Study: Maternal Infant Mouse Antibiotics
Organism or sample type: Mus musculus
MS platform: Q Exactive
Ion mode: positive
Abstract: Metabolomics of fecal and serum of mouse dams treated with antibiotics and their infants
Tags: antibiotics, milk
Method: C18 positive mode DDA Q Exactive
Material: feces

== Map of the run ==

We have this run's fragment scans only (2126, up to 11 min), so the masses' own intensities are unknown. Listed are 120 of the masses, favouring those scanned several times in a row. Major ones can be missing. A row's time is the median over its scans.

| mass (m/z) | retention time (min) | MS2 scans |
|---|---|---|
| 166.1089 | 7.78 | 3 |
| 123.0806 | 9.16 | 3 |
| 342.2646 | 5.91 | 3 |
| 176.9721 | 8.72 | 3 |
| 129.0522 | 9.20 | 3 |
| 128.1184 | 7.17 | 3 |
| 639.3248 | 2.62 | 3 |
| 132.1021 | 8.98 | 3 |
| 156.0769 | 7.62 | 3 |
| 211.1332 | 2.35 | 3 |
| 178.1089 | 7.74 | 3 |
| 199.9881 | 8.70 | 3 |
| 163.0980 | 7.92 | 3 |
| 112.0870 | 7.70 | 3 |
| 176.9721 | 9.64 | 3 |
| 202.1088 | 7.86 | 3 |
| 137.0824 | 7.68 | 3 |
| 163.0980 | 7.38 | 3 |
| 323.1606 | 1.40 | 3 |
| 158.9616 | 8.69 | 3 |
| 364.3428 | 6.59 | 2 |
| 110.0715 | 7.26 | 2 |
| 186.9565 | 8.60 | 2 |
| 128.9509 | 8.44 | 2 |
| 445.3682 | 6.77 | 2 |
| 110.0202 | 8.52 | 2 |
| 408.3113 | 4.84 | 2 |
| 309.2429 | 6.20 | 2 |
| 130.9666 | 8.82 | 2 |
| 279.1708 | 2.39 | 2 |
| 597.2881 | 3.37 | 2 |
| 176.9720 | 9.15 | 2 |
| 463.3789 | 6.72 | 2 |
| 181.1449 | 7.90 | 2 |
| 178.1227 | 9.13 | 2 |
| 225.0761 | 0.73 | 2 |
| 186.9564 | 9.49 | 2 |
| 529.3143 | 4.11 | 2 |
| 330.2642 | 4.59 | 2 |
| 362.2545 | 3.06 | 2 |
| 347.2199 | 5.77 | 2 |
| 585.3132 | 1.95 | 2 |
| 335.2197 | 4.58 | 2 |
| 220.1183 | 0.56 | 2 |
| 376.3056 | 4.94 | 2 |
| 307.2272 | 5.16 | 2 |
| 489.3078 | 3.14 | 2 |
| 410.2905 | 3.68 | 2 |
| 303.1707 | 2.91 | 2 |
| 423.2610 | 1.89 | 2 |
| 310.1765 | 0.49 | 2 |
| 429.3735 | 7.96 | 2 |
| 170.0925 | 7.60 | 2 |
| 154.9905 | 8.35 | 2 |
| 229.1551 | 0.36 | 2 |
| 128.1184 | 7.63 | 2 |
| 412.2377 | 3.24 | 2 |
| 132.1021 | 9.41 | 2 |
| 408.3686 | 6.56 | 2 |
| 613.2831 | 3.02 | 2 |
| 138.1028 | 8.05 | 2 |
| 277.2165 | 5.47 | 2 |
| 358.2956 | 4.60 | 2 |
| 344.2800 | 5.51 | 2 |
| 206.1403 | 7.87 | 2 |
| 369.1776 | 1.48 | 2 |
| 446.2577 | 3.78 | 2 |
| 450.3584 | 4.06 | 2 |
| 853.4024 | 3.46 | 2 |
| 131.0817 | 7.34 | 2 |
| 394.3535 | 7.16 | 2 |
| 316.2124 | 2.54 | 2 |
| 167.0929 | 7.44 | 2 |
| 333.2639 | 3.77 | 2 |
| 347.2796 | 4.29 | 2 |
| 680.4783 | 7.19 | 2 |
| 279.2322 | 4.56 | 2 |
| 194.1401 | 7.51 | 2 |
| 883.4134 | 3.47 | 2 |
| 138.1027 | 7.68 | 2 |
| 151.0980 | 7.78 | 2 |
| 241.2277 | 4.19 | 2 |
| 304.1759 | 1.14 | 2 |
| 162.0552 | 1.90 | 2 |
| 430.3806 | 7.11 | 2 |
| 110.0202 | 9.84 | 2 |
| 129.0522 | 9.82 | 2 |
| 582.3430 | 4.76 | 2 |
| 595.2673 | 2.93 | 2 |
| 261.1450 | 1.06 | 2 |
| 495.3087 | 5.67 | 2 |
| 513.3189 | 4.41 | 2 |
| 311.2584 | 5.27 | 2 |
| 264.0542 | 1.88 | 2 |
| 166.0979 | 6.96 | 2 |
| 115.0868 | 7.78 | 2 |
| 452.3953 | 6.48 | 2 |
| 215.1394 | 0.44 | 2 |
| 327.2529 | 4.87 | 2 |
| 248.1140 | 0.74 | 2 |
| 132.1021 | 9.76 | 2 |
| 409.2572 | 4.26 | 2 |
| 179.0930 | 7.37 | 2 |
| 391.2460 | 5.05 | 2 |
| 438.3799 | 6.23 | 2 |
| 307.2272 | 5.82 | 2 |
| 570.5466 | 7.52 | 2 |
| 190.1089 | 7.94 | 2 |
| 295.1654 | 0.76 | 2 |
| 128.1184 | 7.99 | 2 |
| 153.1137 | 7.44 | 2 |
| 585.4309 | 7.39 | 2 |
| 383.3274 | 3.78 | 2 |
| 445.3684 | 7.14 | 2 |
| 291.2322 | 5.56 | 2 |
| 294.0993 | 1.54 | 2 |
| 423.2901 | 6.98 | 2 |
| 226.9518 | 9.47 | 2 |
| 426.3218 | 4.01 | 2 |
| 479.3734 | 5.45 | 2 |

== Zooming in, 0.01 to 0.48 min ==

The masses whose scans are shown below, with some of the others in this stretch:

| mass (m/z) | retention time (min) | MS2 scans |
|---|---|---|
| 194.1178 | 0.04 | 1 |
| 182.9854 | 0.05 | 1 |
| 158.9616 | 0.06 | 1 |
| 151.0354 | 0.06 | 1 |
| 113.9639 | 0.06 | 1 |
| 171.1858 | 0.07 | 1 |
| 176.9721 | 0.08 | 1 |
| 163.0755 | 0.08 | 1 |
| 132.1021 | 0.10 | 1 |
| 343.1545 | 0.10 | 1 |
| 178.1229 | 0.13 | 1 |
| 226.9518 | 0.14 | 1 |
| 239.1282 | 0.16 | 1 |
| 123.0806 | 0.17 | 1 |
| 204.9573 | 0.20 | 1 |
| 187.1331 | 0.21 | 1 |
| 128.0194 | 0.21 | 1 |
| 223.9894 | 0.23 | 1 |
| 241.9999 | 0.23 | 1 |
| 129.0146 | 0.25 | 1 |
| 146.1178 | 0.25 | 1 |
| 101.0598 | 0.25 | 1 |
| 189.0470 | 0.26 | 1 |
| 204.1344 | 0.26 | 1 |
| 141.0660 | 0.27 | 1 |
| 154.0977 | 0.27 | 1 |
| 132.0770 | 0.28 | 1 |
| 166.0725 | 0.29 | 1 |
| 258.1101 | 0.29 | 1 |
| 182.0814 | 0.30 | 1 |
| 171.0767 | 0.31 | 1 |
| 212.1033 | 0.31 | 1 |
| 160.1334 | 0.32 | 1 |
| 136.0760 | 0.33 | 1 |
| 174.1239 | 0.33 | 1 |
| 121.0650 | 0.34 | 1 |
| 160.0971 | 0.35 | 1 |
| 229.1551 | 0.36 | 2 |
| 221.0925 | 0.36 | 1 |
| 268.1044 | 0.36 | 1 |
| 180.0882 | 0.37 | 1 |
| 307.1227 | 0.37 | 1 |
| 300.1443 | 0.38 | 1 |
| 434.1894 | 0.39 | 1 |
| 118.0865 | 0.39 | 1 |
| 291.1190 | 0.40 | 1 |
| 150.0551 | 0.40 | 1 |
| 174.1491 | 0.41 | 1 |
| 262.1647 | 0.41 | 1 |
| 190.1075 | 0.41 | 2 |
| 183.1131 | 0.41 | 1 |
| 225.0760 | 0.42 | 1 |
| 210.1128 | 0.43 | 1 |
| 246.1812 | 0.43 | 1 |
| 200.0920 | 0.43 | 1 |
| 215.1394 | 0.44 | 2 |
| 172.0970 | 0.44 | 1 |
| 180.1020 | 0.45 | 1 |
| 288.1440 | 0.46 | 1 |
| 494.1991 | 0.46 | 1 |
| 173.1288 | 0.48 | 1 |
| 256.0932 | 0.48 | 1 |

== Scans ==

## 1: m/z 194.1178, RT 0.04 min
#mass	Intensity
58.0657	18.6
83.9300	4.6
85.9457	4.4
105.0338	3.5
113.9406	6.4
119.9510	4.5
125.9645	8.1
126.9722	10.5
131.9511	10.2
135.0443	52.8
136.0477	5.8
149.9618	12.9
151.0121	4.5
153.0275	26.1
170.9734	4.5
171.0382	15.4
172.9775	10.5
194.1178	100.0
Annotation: C11H16NO2+; most likely C11H15NO2 as [M+H]+. No structure assigned.

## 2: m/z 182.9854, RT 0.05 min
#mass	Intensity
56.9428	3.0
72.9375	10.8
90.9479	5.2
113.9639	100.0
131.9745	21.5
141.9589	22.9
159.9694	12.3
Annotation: Reads as inorganic or metal-containing ion.

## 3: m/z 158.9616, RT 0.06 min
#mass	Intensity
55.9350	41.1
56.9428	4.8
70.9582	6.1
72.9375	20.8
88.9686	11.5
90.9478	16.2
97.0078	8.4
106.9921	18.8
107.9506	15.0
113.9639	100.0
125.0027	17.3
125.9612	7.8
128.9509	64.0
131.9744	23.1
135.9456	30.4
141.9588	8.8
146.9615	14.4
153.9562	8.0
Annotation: Reads as salt cluster ion.

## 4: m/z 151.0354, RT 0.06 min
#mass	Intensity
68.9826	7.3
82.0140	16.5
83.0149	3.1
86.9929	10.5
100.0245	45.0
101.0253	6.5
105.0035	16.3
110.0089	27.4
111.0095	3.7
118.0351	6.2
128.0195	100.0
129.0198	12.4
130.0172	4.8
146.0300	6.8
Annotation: Reads as magnesium adduct ion (MgC5H7N2O2+).

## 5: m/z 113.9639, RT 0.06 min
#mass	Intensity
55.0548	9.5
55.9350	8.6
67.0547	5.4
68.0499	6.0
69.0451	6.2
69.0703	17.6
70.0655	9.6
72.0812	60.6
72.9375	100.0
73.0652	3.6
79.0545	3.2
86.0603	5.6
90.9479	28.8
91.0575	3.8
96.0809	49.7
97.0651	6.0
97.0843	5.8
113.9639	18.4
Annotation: Reads as iron adduct ion (FeC2H4NO+). A better scan would help confirm this.

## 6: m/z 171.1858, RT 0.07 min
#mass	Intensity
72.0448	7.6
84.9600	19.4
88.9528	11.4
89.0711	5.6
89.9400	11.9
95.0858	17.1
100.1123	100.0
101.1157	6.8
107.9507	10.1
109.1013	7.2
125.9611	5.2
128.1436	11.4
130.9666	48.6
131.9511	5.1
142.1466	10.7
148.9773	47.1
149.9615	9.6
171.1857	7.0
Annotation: C10H23N2+; most likely C10H22N2 as [M+H]+. No structure assigned. Much of the strong signal is not assigned to this ion.

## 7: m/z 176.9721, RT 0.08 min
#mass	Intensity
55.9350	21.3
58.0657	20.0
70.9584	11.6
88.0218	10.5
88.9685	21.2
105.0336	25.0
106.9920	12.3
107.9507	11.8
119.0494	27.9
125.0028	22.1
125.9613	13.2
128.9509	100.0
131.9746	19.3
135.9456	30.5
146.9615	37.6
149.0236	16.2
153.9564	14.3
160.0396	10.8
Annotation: Reads as inorganic or metal-containing ion.

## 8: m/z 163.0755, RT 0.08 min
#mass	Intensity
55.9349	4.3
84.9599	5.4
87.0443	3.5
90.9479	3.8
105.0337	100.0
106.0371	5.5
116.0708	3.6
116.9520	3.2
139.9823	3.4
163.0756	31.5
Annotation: Ion formula C10H11O2+; adduct and structure open. A better scan would help confirm this.
Peak formulas, by exact mass: 163.0756 C10H11O2+ (precursor) | 105.0337 C7H5O+ loss of C3H6O

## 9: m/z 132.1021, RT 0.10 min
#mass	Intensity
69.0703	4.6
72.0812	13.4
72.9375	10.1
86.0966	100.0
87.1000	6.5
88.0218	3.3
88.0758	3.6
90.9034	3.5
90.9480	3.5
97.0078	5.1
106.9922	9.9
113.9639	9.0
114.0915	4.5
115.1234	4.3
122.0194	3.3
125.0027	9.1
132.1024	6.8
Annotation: C6H14NO2+; most likely C6H13NO2 as [M+H]+. No structure assigned. A better scan would help confirm this.
Peak formulas, by exact mass: 132.1024 C6H14NO2+ (precursor) | 114.0915 C6H12NO+ loss of H2O | 86.0966 C5H12N+ loss of CH2O2 | 72.0812 C4H10N+ loss of C2H4O2 | 69.0703 C5H9+ loss of CH5NO2
Structure candidates for C6H13NO2 [M+H]+, most likely first: Leucine, CC(C)CC(N)C(=O)O: 0.06 | Isoleucine, CCC(C)C(N)C(=O)O: 0.05 | Norleucine, CCCCC(N)C(=O)O: 0.04 | other: 0.85

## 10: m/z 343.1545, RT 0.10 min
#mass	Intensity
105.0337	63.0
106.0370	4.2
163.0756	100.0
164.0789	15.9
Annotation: Tentatively Di(propylene glycol) dibenzoate, CC(COCC(C)OC(=O)c1ccccc1)OC(=O)c1ccccc1 (C20H22O5, [M+H]+). Class: Benzene and substituted derivatives.
Peak formulas, by exact mass: 163.0756 C10H11O2+ | 105.0337 C7H5O+
Structure candidates for C20H22O5 [M+H]+, most likely first: Di(propylene glycol) dibenzoate, CC(COCC(C)OC(=O)c1ccccc1)OC(=O)c1ccccc1: 0.61 | 2-(2-benzoyloxypropoxy)propyl benzoate, CC(COC(=O)c1ccccc1)OCC(C)OC(=O)c1ccccc1: 0.11 | 3-(3-benzoyloxypropoxy)propyl benzoate, O=C(OCCCOCCCOC(=O)c1ccccc1)c1ccccc1: 0.10 | 2-(1-benzoyloxypropan-2-yloxy)propyl benzoate, CC(COC(=O)c1ccccc1)OC(C)COC(=O)c1ccccc1: 0.09 | other: 0.09

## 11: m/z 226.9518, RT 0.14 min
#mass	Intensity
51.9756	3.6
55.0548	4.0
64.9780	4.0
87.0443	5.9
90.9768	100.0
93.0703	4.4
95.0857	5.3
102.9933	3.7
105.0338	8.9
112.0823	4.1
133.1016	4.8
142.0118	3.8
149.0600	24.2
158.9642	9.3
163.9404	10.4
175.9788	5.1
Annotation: Reads as salt cluster ion.

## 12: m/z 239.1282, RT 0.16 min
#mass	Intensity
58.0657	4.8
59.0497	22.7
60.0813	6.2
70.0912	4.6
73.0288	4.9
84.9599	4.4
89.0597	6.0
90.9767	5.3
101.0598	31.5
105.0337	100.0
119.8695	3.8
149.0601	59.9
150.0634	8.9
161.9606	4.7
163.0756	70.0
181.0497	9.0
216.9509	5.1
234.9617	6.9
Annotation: C13H19O4+; most likely C13H18O4 as [M+H]+. No structure assigned.
Peak formulas, by exact mass: 181.0497 C9H9O4+ loss of C4H10 | 163.0756 C10H11O2+ loss of C3H8O2 | 149.0601 C9H9O2+ loss of C4H10O2 | 105.0337 C7H5O+ | 101.0598 C5H9O2+ | 89.0597 C4H9O2+ | 73.0288 C3H5O2+ | 59.0497 C3H7O+

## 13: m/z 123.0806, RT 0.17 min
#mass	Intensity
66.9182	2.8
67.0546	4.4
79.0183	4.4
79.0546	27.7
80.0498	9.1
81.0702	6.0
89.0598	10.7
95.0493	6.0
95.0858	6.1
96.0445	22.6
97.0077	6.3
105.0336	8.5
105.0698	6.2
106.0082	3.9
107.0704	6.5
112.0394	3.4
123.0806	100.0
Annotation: C8H11O+; most likely C8H10O as [M+H]+. No structure assigned.

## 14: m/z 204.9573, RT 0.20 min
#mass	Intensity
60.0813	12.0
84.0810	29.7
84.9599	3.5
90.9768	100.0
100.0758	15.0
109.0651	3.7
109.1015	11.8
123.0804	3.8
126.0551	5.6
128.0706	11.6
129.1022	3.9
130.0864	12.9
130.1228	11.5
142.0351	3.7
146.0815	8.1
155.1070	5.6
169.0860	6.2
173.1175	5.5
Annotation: Reads as inorganic or metal-containing ion. A better scan would help confirm this.

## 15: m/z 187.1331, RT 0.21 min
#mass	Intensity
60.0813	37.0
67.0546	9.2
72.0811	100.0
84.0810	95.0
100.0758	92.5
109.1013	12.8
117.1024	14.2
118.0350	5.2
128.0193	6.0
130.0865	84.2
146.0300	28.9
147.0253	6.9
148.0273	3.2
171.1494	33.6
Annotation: Small ions: 130.0865 C6H12NO2+, 117.1024 C5H13N2O+, 109.1013 C8H13+, 67.0546 C5H7+. No confident formula. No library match.

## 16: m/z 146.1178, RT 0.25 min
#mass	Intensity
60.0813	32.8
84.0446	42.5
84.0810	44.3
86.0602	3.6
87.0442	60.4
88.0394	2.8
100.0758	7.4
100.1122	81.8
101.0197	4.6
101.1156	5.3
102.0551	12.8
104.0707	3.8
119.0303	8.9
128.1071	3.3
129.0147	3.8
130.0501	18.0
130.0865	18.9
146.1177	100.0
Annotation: Ion formula C7H16NO2+; adduct and structure open.
Peak formulas, by exact mass: 146.1177 C7H16NO2+ (precursor) | 130.0865 C6H12NO2+ loss of CH4 | 128.1071 C7H14NO+ loss of H2O | 104.0707 C4H10NO2+ loss of C3H6 | 102.0551 C4H8NO2+ loss of C3H8 | 100.1122 C6H14N+ loss of CH2O2 | 100.0758 C5H10NO+ loss of C2H6O | 87.0442 C4H7O2+ loss of C3H9N | 86.0602 C4H8NO+ loss of C3H8O | 84.0810 C5H10N+ loss of C2H6O2 | 84.0446 C4H6NO+ | 60.0813 C3H10N+ loss of C4H6O2

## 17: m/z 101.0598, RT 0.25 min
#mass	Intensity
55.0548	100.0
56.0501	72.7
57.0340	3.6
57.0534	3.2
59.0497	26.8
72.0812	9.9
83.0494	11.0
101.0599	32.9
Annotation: C5H9O2+; most likely C5H8O2 as [M+H]+. No structure assigned.
Peak formulas, by exact mass: 101.0599 C5H9O2+ (precursor) | 83.0494 C5H7O+ loss of H2O | 59.0497 C3H7O+ loss of C2H2O | 55.0548 C4H7+ loss of CH2O2
Structure candidates for C5H8O2 [M+H]+, most likely first: 5-valerolactone, O=C1CCCCO1: 0.25 | 4-pentenoic acid, C=CCCC(=O)O: 0.05 | Gamma-Valerolactone, CC1CCC(=O)O1: 0.05 | Glutaraldehyde, O=CCCCC=O: 0.03 | other: 0.62

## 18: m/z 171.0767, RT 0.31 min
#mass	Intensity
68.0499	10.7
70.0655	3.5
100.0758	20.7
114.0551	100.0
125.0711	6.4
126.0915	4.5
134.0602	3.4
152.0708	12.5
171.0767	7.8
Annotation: C7H11N2O3+; most likely C7H10N2O3 as [M+H]+. No structure assigned. Class: Carboxylic acids and derivatives.
Peak formulas, by exact mass: 171.0767 C7H11N2O3+ (precursor) | 125.0711 C6H9N2O+ loss of CH2O2 | 114.0551 C5H8NO2+ loss of C2H3NO | 100.0758 C5H10NO+ loss of C2HNO2 | 68.0499 C4H6N+

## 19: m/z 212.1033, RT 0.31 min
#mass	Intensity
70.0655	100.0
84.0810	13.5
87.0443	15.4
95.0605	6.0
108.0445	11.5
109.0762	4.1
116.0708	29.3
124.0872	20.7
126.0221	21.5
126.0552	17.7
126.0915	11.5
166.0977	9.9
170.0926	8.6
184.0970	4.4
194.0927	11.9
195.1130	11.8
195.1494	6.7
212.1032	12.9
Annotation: C9H14N3O3+; most likely C9H13N3O3 as [M+H]+. No structure assigned. Class: Carboxylic acids and derivatives.
Peak formulas, by exact mass: 212.1032 C9H14N3O3+ (precursor) | 194.0927 C9H12N3O2+ loss of H2O | 170.0926 C7H12N3O2+ loss of C2H2O | 166.0977 C8H12N3O+ loss of CH2O2 | 126.0915 C7H12NO+ loss of C2H2N2O2 | 126.0552 C6H8NO2+ loss of C3H6N2O | 124.0872 C6H10N3+ loss of C3H4O3 | 116.0708 C5H10NO2+ loss of C4H4N2O | 109.0762 C6H9N2+ | 108.0445 C6H6NO+ | 95.0605 C5H7N2+ | 87.0443 C4H7O2+ | 84.0810 C5H10N+ | 70.0655 C4H8N+

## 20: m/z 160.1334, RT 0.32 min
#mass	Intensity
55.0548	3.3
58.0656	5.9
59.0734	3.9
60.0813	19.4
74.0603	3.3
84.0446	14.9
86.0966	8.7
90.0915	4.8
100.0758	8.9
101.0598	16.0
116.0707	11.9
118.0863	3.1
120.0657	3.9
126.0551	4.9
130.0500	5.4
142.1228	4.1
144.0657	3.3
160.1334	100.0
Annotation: Ion formula C8H18NO2+; adduct and structure open.
Peak formulas, by exact mass: 160.1334 C8H18NO2+ (precursor) | 142.1228 C8H16NO+ loss of H2O | 118.0863 C5H12NO2+ loss of C3H6 | 116.0707 C5H10NO2+ loss of C3H8 | 101.0598 C5H9O2+ loss of C3H9N | 100.0758 C5H10NO+ loss of C3H8O | 90.0915 C4H12NO+ loss of C4H6O | 86.0966 C5H12N+ loss of C3H6O2 | 84.0446 C4H6NO+ | 74.0603 C3H8NO+ loss of C5H10O | 60.0813 C3H10N+ | 58.0656 C3H8N+ | 55.0548 C4H7+

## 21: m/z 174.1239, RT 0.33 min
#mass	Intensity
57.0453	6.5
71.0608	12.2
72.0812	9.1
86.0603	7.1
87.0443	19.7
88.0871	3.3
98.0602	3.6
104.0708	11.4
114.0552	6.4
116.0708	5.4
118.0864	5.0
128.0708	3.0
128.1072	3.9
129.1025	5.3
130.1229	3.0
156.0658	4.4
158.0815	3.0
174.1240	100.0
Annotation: C7H16N3O2+; most likely C7H15N3O2 as [M+H]+. No structure assigned. Class: Carboxylic acids and derivatives.
Peak formulas, by exact mass: 174.1240 C7H16N3O2+ (precursor) | 129.1025 C6H13N2O+ loss of CH3NO | 128.0708 C6H10NO2+ loss of CH6N2 | 118.0864 C5H12NO2+ loss of C2H4N2 | 116.0708 C5H10NO2+ loss of C2H6N2 | 114.0552 C5H8NO2+ loss of C2H8N2 | 104.0708 C4H10NO2+ loss of C3H6N2 | 98.0602 C5H8NO+ loss of C2H8N2O | 88.0871 C3H10N3+ loss of C4H6O2 | 87.0443 C4H7O2+ loss of C3H9N3 | 86.0603 C4H8NO+ loss of C3H8N2O | 72.0812 C4H10N+ | 71.0608 C3H7N2+ | 57.0453 C2H5N2+
Structure candidates for C7H15N3O2 [M+H]+, most likely first: CN=C(N)NC(C(=O)O)C(C)C (in silico): 0.05 | CN=C(NC)NCCCC(=O)O (in silico): 0.04 | NIO, CC(=N)NCCCC(N)C(=O)O: 0.04 | other: 0.87

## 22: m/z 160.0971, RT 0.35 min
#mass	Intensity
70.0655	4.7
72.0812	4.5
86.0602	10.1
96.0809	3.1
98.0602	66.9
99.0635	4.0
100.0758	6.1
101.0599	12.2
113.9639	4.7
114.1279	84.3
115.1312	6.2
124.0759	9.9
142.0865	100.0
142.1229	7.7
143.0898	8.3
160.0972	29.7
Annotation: C7H14NO3+; most likely C7H13NO3 as [M+H]+. No structure assigned. Class: Pyrrolidines.
Peak formulas, by exact mass: 160.0972 C7H14NO3+ (precursor) | 142.0865 C7H12NO2+ loss of H2O | 124.0759 C7H10NO+ loss of 2 H2O | 101.0599 C5H9O2+ loss of C2H5NO | 100.0758 C5H10NO+ loss of C2H4O2 | 98.0602 C5H8NO+ loss of C2H6O2 | 86.0602 C4H8NO+ loss of C3H6O2 | 72.0812 C4H10N+ loss of C3H4O3 | 70.0655 C4H8N+ loss of C3H6O3
Structure candidates for C7H13NO3 [M+H]+, most likely first: 1-(2,3-dihydroxypropyl)pyrrolidin-2-one, O=C1CCCN1CC(O)CO (in silico): 0.19 | other: 0.81

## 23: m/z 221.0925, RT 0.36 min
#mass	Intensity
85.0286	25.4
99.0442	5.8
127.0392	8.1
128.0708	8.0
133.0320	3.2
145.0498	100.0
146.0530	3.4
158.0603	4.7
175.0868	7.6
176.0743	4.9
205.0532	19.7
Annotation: Ion formula probably C11H13N2O3+. Much of the strong signal is not assigned to this ion.

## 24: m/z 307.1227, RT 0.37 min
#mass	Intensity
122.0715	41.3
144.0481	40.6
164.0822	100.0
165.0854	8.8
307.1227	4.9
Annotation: C14H19N4O2S+; most likely C14H19N4O2S as [M]+. No structure assigned. Class: Diazines.
Peak formulas, by exact mass: 307.1227 C14H19N4O2S+ (precursor) | 164.0822 C8H10N3O+ | 144.0481 C6H10NOS+ | 122.0715 C6H8N3+
Structure candidates for C14H19N4O2S [M]+, most likely first: CC(=O)Nc1nc(C)ncc1C[n+]1csc(CCO)c1C (in silico): 0.20 | CC(=O)OCCc1sc[n+](Cc2cnc(C)nc2N)c1C: 0.09 | CC(=O)Nc1ccc(C[n+]2csc(CCO)c2C)c(N)n1: 0.03 | other: 0.68

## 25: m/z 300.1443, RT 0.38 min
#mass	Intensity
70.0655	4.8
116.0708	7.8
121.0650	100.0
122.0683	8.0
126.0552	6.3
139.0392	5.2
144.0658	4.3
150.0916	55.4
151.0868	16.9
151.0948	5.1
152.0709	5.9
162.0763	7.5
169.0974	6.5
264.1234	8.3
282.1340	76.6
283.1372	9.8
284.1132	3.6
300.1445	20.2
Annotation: C14H22NO6+; most likely C14H21NO6 as [M+H]+. No structure assigned.
Peak formulas, by exact mass: 300.1445 C14H22NO6+ (precursor) | 282.1340 C14H20NO5+ loss of H2O | 264.1234 C14H18NO4+ loss of 2 H2O | 162.0763 C6H12NO4+ | 152.0709 C8H10NO2+ | 150.0916 C9H12NO+ | 144.0658 C6H10NO3+ | 139.0392 C7H7O3+ | 126.0552 C6H8NO2+ | 121.0650 C8H9O+ | 116.0708 C5H10NO2+ | 70.0655 C4H8N+
Structure candidates for C14H21NO6 [M+H]+, most likely first: OCC1OC(O)(CNCCc2ccc(O)cc2)C(O)C1O (in silico): 0.07 | O=C(CNCCc1ccc(O)cc1)C(O)C(O)C(O)CO (in silico): 0.07 | other: 0.86

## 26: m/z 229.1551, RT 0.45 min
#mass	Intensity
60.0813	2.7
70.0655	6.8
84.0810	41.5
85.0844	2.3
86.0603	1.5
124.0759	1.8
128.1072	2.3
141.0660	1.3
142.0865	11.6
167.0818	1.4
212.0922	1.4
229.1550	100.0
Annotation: Ion formula C11H21N2O3+; adduct and structure open. Class: Carboxylic acids and derivatives.
Peak formulas, by exact mass: 229.1550 C11H21N2O3+ (precursor) | 142.0865 C7H12NO2+ loss of C4H9NO | 128.1072 C7H14NO+ | 124.0759 C7H10NO+ | 84.0810 C5H10N+ | 70.0655 C4H8N+ | 60.0813 C3H10N+

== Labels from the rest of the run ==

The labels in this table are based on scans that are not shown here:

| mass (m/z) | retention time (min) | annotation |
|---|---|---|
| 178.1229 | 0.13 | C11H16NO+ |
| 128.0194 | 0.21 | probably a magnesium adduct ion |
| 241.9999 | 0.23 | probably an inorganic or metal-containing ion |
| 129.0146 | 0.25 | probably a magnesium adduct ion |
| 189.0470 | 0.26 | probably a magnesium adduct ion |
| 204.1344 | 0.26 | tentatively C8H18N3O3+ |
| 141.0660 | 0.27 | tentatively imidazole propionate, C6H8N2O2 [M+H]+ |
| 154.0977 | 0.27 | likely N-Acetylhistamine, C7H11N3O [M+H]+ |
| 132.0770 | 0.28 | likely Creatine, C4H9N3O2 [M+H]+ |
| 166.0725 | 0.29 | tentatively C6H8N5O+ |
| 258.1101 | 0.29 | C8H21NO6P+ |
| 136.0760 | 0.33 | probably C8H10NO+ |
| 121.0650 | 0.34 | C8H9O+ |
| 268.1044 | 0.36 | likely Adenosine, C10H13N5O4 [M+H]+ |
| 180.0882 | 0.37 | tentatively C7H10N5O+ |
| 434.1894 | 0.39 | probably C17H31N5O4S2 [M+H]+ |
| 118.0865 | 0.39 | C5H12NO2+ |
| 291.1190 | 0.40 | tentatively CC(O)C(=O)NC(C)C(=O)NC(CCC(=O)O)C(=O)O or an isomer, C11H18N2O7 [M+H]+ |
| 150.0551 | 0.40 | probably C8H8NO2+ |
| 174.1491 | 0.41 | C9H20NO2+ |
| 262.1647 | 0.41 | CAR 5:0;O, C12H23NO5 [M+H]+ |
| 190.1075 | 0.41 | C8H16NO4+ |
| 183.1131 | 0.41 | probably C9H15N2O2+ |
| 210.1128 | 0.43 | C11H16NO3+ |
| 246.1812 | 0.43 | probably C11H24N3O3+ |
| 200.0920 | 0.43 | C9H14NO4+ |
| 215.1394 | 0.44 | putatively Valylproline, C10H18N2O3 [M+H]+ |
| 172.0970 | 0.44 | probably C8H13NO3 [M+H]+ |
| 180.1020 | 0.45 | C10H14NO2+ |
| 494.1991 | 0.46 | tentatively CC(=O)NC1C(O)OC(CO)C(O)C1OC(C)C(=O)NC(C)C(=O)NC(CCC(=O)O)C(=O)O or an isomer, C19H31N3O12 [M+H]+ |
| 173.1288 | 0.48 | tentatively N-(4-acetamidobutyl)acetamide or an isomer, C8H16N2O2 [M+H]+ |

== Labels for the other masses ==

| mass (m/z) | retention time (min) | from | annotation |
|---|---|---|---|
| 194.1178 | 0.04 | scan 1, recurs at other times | probably C11H15NO2 [M+H]+ (perhaps background, or a peak's tail) |
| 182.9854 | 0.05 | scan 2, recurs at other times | probably an inorganic or metal-containing ion (perhaps background, or a peak's tail) |
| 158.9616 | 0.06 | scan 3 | probably a salt cluster ion |
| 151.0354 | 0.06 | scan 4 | probably a magnesium adduct ion |
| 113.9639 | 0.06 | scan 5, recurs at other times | probably an iron adduct ion (perhaps background, or a peak's tail) |
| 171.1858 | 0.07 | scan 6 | probably C10H22N2 [M+H]+ (the spectrum may be mixed) |
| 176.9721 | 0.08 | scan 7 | probably an inorganic or metal-containing ion |
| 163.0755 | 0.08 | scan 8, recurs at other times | probably C10H11O2+ (perhaps background, or a peak's tail) |
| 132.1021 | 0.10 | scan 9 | probably C6H13NO2 [M+H]+ |
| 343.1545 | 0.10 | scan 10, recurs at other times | tentatively Di(propylene glycol) dibenzoate, C20H22O5 [M+H]+, usually a lab contaminant (perhaps background, or a peak's tail) |
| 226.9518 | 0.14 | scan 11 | probably a salt cluster ion |
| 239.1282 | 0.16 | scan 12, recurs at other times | probably C13H18O4 [M+H]+ (perhaps background, or a peak's tail) |
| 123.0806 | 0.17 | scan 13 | probably C8H10O [M+H]+ |
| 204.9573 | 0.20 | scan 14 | probably an inorganic or metal-containing ion |
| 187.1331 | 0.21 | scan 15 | unlabelled |
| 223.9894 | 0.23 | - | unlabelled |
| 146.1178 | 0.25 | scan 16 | C7H16NO2+ |
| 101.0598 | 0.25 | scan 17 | probably C5H8O2 [M+H]+ |
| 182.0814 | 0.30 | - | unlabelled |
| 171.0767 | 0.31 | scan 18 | probably C7H10N2O3 [M+H]+ |
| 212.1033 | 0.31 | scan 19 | probably C9H13N3O3 [M+H]+ |
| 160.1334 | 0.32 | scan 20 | C8H18NO2+ |
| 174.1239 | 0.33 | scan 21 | probably C7H15N3O2 [M+H]+ |
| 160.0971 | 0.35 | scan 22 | probably C7H13NO3 [M+H]+ |
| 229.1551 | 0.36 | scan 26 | C11H21N2O3+ |
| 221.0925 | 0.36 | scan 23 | tentatively C11H13N2O3+ (the spectrum may be mixed) |
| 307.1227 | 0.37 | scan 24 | probably C14H19N4O2S [M]+ |
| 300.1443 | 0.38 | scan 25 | probably C14H21NO6 [M+H]+ |
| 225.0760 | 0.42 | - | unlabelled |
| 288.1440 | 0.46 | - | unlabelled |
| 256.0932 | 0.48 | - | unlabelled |